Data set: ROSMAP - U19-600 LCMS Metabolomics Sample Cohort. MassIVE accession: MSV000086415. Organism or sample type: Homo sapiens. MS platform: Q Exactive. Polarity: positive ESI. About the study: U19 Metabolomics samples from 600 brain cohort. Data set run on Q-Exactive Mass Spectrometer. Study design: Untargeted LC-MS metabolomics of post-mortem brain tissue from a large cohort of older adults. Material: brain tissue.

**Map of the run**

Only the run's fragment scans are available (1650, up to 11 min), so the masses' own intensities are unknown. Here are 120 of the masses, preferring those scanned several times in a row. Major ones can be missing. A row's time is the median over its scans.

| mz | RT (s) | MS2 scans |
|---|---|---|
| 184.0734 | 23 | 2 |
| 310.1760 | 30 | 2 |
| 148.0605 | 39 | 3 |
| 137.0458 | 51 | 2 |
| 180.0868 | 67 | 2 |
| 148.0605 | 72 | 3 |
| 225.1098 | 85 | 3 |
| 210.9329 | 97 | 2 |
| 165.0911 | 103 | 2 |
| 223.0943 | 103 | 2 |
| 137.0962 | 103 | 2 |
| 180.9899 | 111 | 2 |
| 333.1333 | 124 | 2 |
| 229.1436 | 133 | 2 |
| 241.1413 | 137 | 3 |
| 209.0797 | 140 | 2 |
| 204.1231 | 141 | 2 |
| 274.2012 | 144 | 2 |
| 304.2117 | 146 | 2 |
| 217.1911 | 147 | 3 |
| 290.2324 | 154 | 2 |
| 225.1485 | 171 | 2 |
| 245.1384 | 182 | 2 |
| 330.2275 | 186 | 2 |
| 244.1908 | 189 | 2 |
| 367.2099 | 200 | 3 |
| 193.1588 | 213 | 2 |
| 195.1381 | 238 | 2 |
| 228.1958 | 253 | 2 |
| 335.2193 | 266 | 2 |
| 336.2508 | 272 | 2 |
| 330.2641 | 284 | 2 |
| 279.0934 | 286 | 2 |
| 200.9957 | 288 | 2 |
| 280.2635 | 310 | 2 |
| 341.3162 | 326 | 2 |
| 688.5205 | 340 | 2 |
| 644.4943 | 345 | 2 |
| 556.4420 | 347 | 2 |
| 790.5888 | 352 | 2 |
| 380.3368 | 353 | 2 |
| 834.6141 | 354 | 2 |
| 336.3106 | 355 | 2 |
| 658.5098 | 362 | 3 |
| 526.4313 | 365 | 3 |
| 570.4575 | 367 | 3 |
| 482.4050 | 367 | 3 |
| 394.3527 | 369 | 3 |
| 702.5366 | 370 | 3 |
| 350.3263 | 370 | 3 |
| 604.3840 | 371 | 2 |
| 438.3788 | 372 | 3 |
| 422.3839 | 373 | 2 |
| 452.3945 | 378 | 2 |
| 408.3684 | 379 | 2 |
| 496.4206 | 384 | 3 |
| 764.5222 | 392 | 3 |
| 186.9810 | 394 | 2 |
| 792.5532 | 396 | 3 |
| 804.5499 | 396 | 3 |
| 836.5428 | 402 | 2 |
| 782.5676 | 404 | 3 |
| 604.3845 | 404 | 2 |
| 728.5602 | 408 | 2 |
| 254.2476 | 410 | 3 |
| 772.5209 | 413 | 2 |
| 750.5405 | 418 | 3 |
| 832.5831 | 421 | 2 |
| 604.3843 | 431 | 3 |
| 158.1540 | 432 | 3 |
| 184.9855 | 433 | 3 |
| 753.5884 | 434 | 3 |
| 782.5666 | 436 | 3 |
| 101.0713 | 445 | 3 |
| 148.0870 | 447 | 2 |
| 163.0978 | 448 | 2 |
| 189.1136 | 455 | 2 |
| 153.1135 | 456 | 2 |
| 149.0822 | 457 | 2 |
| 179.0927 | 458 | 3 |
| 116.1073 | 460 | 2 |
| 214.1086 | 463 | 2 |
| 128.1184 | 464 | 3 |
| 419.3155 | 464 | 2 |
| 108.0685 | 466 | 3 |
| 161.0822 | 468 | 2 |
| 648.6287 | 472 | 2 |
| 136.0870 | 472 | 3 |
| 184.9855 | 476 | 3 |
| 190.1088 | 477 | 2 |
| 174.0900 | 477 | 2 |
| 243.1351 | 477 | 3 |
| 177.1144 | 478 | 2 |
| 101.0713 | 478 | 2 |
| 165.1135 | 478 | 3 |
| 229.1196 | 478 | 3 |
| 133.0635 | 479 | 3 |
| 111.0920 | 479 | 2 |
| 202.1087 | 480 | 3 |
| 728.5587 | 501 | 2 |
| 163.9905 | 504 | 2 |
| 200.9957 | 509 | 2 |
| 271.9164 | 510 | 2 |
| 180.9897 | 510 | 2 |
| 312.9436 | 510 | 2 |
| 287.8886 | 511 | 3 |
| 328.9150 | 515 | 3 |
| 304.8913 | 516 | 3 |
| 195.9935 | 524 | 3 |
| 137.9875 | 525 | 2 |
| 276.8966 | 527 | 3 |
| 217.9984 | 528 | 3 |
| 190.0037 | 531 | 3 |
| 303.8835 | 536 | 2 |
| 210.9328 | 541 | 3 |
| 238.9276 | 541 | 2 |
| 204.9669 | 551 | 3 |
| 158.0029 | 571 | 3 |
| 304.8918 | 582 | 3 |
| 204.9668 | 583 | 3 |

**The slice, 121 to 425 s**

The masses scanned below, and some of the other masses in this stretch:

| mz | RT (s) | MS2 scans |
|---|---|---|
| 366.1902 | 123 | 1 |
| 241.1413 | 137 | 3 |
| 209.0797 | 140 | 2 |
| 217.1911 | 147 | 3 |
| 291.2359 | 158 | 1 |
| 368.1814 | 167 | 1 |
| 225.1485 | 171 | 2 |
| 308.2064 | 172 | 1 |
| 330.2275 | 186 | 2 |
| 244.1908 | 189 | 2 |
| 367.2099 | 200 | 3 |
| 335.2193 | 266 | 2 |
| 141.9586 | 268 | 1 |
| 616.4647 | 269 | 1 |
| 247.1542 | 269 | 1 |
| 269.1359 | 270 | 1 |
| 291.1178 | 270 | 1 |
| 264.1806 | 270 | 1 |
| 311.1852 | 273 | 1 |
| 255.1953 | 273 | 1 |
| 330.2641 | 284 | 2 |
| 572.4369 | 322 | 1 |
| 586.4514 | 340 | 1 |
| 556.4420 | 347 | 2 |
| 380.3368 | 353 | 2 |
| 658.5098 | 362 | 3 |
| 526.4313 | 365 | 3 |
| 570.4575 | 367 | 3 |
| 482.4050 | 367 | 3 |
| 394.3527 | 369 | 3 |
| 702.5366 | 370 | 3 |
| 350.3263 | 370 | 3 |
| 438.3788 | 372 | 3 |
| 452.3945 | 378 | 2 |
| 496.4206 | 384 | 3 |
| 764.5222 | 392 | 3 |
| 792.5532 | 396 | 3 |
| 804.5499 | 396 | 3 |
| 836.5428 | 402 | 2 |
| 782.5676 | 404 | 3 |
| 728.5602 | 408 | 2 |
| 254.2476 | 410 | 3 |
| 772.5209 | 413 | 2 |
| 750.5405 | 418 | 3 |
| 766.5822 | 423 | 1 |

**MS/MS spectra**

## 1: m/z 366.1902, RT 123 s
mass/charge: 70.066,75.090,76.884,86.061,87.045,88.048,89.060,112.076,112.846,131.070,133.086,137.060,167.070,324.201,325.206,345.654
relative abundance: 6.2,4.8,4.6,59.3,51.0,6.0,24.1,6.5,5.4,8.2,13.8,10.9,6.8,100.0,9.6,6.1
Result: Small ions: 133.086 C6H13O3+, 131.070 C6H11O3+, 112.076 C6H10NO+, 89.060 C4H9O2+, 87.045 C4H7O2+, 86.061 C4H8NO+, 70.066 C4H8N+. Commonly read as 89.060 (polyethylene glycol unit), though other structures fit. No formula scored well. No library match.

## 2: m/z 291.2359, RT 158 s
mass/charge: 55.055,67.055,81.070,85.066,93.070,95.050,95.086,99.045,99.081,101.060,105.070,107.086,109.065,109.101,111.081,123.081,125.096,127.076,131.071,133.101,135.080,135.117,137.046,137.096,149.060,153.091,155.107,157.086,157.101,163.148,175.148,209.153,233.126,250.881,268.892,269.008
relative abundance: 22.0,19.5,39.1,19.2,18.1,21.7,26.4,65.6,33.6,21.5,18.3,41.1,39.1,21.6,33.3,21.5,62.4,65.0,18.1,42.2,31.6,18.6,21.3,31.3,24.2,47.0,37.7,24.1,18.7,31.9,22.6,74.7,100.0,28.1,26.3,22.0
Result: Best ion formula, uncertain: C15H32NO4+. The selected precursor is its M+1 isotope peak. (p = 0.65)

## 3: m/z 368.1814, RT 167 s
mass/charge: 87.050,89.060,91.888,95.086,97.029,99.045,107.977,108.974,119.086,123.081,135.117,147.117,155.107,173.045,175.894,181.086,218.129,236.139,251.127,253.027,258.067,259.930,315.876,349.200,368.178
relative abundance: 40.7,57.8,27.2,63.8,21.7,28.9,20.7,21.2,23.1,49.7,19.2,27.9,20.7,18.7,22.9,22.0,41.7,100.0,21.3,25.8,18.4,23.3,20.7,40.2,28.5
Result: Precursor loses C5H8O4 to 236.139. Small ions: 155.107 C9H15O2+, 147.117 C11H15+, 135.117 C10H15+, 123.081 C8H11O+, 119.086 C9H11+, 99.045 C5H7O2+, 97.029 C5H5O2+, 95.086 C7H11+, 89.060 C4H9O2+. Commonly read as 89.060 (polyethylene glycol unit), though other structures fit. No formula scored well. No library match.

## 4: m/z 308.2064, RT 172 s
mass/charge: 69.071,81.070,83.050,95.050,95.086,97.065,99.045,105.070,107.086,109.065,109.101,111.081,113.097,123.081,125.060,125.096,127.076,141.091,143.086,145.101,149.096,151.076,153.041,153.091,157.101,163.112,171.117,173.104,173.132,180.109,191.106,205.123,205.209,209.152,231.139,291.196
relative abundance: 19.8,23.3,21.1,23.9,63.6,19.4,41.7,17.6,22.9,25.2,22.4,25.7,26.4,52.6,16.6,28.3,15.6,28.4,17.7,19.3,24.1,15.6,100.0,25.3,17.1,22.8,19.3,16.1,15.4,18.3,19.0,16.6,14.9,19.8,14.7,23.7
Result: Ion C14H30NO6+, likely [M+NH4]+ of C14H26O6; structure open. This scan alone may not settle the call. (p = 0.84).
Annotated peaks: 205.123 C13H17O2+; 191.106 C12H15O2+; 173.132 C13H17+; 163.112 C11H15O+; 157.101 C12H13+; 153.091 C9H13O2+; 153.041 C4H9O6+; 151.076 C9H11O2+; 149.096 C10H13O+; 145.101 C11H13+; 143.086 C11H11+; 141.091 C8H13O2+; 127.076 C7H11O2+; 125.096 C8H13O+; 125.060 C7H9O2+; 123.081 C8H11O+; 113.097 C7H13O+; 111.081 C7H11O+; 109.101 C8H13+; 109.065 C7H9O+; 107.086 C8H11+; 105.070 C8H9+; 99.045 C5H7O2+; 97.065 C6H9O+; 95.086 C7H11+; 95.050 C6H7O+; 83.050 C5H7O+; 81.070 C6H9+; 69.071 C5H9+

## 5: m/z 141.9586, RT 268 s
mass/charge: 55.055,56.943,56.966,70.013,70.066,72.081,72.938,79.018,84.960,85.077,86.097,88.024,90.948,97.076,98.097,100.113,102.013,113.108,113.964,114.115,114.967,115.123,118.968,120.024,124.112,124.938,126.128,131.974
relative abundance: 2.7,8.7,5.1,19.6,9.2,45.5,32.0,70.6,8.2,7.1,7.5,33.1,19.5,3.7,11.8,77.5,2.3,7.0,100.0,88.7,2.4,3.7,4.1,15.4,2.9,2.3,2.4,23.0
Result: Likely iron adduct ion: FeC3H4NO2+. This scan alone may not settle the call. (p = 0.95)

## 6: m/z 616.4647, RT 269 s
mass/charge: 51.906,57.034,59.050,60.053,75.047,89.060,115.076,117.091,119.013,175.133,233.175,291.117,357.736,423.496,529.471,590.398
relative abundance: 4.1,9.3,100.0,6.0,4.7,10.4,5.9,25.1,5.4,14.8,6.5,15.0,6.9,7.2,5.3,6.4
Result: [M+NH4]+ of C30H62O11, probably PPG (10), CC(O)COC(C)COC(C)COC(C)COC(C)COC(C)COC(C)COC(C)COC(C)COC(C)CO. (p = 0.78).
Annotated peaks: 233.175 C12H25O4+; 175.133 C9H19O3+; 117.091 C6H13O2+; 115.076 C6H11O2+; 89.060 C4H9O2+ (piece *COC(C)CO); 59.050 C3H7O+; 57.034 C3H5O+
Chance of each structure for C30H62O11 [M+NH4]+: PPG (10), CC(O)COC(C)COC(C)COC(C)COC(C)COC(C)COC(C)COC(C)COC(C)COC(C)CO 0.78; CC(O)COC(C)COC(C)COC(C)COC(C)COCC(C)OCC(C)OCC(C)OCC(C)OCC(C)O 0.06; not listed 0.16

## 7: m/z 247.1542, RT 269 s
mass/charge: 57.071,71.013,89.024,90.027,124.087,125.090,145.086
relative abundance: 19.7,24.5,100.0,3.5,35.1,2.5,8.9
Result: [M+H]+ of C12H22O5; best candidate, uncertain: dibutyl (s)-malate, CCCCOC(=O)CC(O)C(=O)OCCCC. (p = 0.67).
Annotated peaks: 145.086 C7H13O3+; 89.024 C3H5O3+; 71.013 C3H3O2+; 57.071 C4H9+
Chance of each structure for C12H22O5 [M+H]+: dibutyl (s)-malate, CCCCOC(=O)CC(O)C(=O)OCCCC 0.67; not listed 0.33

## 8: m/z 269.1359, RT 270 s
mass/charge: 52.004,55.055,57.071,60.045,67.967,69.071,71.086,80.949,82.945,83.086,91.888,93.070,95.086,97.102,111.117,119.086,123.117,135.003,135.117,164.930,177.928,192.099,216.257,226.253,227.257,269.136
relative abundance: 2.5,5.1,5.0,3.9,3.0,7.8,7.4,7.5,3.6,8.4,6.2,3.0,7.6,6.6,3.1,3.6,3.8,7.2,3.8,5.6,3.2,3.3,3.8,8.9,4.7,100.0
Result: Comes out with scan 7, and the two masses fit one molecule, C12H22O5, as [M+H]+ there and [M+Na]+ here. The ion is then C12H22NaO5+.
Annotated peaks: 269.136 C12H22NaO5+ (precursor); 135.117 C10H15+; 123.117 C9H15+; 119.086 C9H11+; 111.117 C8H15+; 97.102 C7H13+; 95.086 C7H11+; 93.070 C7H9+; 83.086 C6H11+; 71.086 C5H11+; 69.071 C5H9+; 57.071 C4H9+; 55.055 C4H7+

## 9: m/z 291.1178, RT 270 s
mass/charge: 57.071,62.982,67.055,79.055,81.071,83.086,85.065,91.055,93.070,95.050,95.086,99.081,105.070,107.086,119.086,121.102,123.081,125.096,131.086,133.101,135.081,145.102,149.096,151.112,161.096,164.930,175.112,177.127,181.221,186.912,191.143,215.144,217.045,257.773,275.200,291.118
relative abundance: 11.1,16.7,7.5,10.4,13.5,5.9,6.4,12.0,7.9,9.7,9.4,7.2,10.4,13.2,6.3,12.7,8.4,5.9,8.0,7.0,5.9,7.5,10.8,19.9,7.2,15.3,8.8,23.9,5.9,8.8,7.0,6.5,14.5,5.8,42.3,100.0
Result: Comes out with scan 7, and the two masses fit one molecule, C12H22O5, as [M+H]+ there and [M+2Na-H]+ here. Going by this scan only: Small ions: 151.112 C10H15O+, 145.102 C11H13+, 135.081 C9H11O+, 133.101 C10H13+, 131.086 C10H11+, 125.096 C8H13O+, 123.081 C8H11O+, 121.102 C9H13+, 119.086 C9H11+, 107.086 C8H11+, 105.070 C8H9+, 99.081 C6H11O+, 95.086 C7H11+, 95.050 C6H7O+, 93.070 C7H9+, 91.055 C7H7+, 85.065 C5H9O+, 83.086 C6H11+, 81.071 C6H9+. Commonly read as 91.055 (benzyl or tropylium), though other structures fit. No formula scored well. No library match.

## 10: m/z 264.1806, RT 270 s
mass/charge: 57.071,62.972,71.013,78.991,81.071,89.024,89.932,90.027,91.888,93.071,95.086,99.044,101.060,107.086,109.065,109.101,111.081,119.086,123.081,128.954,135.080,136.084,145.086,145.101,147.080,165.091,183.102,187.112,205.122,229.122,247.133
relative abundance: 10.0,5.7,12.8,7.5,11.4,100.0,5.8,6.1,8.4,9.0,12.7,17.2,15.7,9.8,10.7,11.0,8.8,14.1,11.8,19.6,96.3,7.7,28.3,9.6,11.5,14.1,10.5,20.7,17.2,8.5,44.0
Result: Comes out with scan 7, and together they fit one molecule, C12H22O5, as [M+H]+ there and [M+NH4]+ here. So this ion is probably C12H26NO5+.
Annotated peaks: 183.102 C10H15O3+; 165.091 C10H13O2+; 147.080 C10H11O+; 145.101 C11H13+; 145.086 C7H13O3+; 135.080 C9H11O+; 123.081 C8H11O+; 119.086 C9H11+; 111.081 C7H11O+; 109.101 C8H13+; 109.065 C7H9O+; 107.086 C8H11+; 101.060 C5H9O2+; 99.044 C5H7O2+; 95.086 C7H11+; 93.071 C7H9+; 89.024 C3H5O3+; 81.071 C6H9+; 71.013 C3H3O2+; 57.071 C4H9+

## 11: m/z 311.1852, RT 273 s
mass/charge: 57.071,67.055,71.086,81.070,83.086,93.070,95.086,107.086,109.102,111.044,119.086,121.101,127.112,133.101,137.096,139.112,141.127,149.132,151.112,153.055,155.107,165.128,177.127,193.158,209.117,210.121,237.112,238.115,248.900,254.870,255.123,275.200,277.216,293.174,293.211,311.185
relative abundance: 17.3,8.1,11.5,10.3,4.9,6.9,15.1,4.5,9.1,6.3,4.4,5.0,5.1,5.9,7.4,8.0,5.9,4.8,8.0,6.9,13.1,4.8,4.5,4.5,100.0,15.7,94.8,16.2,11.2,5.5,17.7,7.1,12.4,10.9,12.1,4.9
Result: Ion C17H27O5+, likely [M+H]+ of C17H26O5; structure open. (p = 0.86).
Annotated peaks: 311.185 C17H27O5+ (precursor); 255.123 C13H19O5+ loss of C4H8; 237.112 C13H17O4+ loss of C4H10O; 209.117 C12H17O3+; 193.158 C13H21O+; 177.127 C12H17O+; 165.128 C11H17O+; 155.107 C9H15O2+; 153.055 C8H9O3+; 151.112 C10H15O+; 149.132 C11H17+; 141.127 C9H17O+; 139.112 C9H15O+; 137.096 C9H13O+; 133.101 C10H13+; 127.112 C8H15O+; 121.101 C9H13+; 119.086 C9H11+; 111.044 C6H7O2+; 109.102 C8H13+; 107.086 C8H11+; 95.086 C7H11+; 93.070 C7H9+; 83.086 C6H11+; 81.070 C6H9+; 71.086 C5H11+; 67.055 C5H7+; 57.071 C4H9+

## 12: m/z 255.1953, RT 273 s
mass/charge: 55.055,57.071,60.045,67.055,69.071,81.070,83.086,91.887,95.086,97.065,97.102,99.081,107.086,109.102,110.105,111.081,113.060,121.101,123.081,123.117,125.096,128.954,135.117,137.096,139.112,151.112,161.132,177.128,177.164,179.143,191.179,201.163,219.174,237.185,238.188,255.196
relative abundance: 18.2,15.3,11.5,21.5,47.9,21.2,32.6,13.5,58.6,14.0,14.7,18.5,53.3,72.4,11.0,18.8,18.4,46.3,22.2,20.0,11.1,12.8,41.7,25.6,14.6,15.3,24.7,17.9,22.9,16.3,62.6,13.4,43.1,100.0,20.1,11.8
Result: Ion C15H27O3+, likely [M+H]+ of C15H26O3; structure open. (p = 0.86).
Annotated peaks: 255.196 C15H27O3+ (precursor); 237.185 C15H25O2+ loss of H2O; 219.174 C15H23O+ loss of 2 H2O; 201.163 C15H21+ loss of 3 H2O; 191.179 C14H23+ loss of CH2O2 + H2O; 179.143 C12H19O+ loss of C3H8O2; 177.164 C13H21+ loss of C2H6O3; 177.128 C12H17O+; 161.132 C12H17+; 151.112 C10H15O+; 139.112 C9H15O+; 137.096 C9H13O+; 135.117 C10H15+; 125.096 C8H13O+; 123.117 C9H15+; 123.081 C8H11O+; 121.101 C9H13+; 113.060 C6H9O2+; 111.081 C7H11O+; 109.102 C8H13+; 107.086 C8H11+; 99.081 C6H11O+; 97.102 C7H13+; 97.065 C6H9O+; 95.086 C7H11+; 83.086 C6H11+; 81.070 C6H9+; 69.071 C5H9+; 67.055 C5H7+; 57.071 C4H9+; 55.055 C4H7+

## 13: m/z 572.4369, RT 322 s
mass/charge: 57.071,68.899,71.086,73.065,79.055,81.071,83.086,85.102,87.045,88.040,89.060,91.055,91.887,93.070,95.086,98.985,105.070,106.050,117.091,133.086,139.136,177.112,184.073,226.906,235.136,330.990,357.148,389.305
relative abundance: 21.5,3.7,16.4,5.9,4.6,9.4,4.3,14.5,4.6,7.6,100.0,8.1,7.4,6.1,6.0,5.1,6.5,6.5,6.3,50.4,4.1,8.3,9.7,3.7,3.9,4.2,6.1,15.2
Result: Tentatively CCCCCCCCCCOCCOCCOCCOCCOCCOCCOCCOCCOCCO or a related isomer (C28H58O10, [M+NH4]+). (p = 0.62).
Annotated peaks: 177.112 C8H17O4+; 133.086 C6H13O3+; 117.091 C6H13O2+; 105.070 C8H9+; 95.086 C7H11+; 93.070 C7H9+; 91.055 C7H7+; 89.060 C4H9O2+; 87.045 C4H7O2+; 85.102 C6H13+; 83.086 C6H11+; 81.071 C6H9+; 79.055 C6H7+; 73.065 C4H9O+; 71.086 C5H11+; 57.071 C4H9+

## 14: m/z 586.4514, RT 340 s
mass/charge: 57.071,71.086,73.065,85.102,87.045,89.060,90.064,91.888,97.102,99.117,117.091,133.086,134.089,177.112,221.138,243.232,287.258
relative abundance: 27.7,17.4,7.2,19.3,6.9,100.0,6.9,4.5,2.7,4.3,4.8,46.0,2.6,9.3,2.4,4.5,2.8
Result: Tentatively CCCCCCCCCCCOCCOCCOCCOCCOCCOCCOCCOCCOCCO or a related isomer (C29H60O10, [M+NH4]+). (p = 0.61).
Annotated peaks: 243.232 C15H31O2+; 177.112 C8H17O4+; 133.086 C6H13O3+; 117.091 C6H13O2+; 99.117 C7H15+; 89.060 C4H9O2+; 87.045 C4H7O2+; 85.102 C6H13+; 73.065 C4H9O+; 71.086 C5H11+; 57.071 C4H9+

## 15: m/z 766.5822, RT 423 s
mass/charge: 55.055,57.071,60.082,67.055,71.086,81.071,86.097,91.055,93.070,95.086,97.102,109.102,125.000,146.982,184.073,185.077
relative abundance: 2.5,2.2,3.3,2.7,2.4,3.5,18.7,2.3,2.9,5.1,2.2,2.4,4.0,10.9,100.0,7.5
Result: Small ions: 95.086 C7H11+, 86.097 C5H12N+. No formula scored well. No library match.

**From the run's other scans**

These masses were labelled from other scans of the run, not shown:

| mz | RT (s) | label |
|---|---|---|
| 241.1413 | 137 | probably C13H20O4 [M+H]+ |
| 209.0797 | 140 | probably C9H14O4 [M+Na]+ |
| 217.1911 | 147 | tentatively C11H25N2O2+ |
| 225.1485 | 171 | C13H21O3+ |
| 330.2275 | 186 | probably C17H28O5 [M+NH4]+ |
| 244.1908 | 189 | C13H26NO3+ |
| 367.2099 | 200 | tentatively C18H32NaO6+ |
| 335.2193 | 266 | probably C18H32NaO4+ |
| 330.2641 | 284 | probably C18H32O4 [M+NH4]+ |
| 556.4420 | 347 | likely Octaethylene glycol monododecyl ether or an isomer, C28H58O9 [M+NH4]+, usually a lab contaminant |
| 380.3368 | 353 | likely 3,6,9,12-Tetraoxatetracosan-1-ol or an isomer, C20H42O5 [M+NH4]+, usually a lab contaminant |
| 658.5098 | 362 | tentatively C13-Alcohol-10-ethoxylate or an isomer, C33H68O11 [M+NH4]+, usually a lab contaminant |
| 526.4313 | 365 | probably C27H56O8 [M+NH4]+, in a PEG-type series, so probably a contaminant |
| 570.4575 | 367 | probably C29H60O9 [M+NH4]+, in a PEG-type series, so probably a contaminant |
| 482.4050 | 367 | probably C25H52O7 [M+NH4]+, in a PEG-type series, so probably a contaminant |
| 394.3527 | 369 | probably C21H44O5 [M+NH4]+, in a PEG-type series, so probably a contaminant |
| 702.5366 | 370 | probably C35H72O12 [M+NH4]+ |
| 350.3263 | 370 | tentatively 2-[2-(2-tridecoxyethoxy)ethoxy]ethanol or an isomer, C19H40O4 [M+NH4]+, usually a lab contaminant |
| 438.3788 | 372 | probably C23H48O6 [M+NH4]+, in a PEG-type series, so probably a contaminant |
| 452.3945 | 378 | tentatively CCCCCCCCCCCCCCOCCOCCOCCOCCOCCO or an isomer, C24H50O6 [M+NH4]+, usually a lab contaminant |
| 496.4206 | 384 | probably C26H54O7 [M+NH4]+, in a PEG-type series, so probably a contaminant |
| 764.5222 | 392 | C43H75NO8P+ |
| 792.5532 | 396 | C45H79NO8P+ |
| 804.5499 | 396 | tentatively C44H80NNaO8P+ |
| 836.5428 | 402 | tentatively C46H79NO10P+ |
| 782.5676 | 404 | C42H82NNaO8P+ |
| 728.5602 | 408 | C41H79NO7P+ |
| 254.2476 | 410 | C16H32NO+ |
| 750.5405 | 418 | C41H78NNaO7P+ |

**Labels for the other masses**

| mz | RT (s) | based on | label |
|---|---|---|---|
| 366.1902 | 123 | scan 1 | unknown |
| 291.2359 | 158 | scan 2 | perhaps an isotope peak of C15H32NO4+ |
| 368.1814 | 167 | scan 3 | unknown |
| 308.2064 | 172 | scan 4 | probably C14H26O6 [M+NH4]+ |
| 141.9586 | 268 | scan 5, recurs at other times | probably an iron adduct ion (perhaps background, or a peak's tail) |
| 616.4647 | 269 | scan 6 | likely PPG (10), C30H62O11 [M+NH4]+, usually a lab contaminant |
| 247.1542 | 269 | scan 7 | tentatively dibutyl (s)-malate, C12H22O5 [M+H]+, usually a lab contaminant |
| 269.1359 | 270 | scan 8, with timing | probably [M+Na]+ of the molecule that gives 247.1542 (tentatively dibutyl (s)-malate), usually a lab contaminant |
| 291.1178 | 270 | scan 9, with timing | probably [M+2Na-H]+ of the molecule that gives 247.1542 (tentatively dibutyl (s)-malate), usually a lab contaminant |
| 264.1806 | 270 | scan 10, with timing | probably [M+NH4]+ of the molecule that gives 247.1542 (tentatively dibutyl (s)-malate), usually a lab contaminant |
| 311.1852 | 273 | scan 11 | probably C17H26O5 [M+H]+ |
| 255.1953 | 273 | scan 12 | probably C15H26O3 [M+H]+ |
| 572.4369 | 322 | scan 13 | tentatively CCCCCCCCCCOCCOCCOCCOCCOCCOCCOCCOCCOCCO or an isomer, C28H58O10 [M+NH4]+, usually a lab contaminant |
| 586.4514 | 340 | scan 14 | tentatively CCCCCCCCCCCOCCOCCOCCOCCOCCOCCOCCOCCOCCO or an isomer, C29H60O10 [M+NH4]+, usually a lab contaminant |
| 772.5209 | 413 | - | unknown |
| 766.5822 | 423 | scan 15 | unknown |

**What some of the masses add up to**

- At 269 s, 4 masses probably come from one molecule, tentatively dibutyl (s)-malate (C12H22O5), usually a lab contaminant: 247.1542 [M+H]+, 269.1359 [M+Na]+, 264.1806 [M+NH4]+ and 291.1178 [M+2Na-H]+.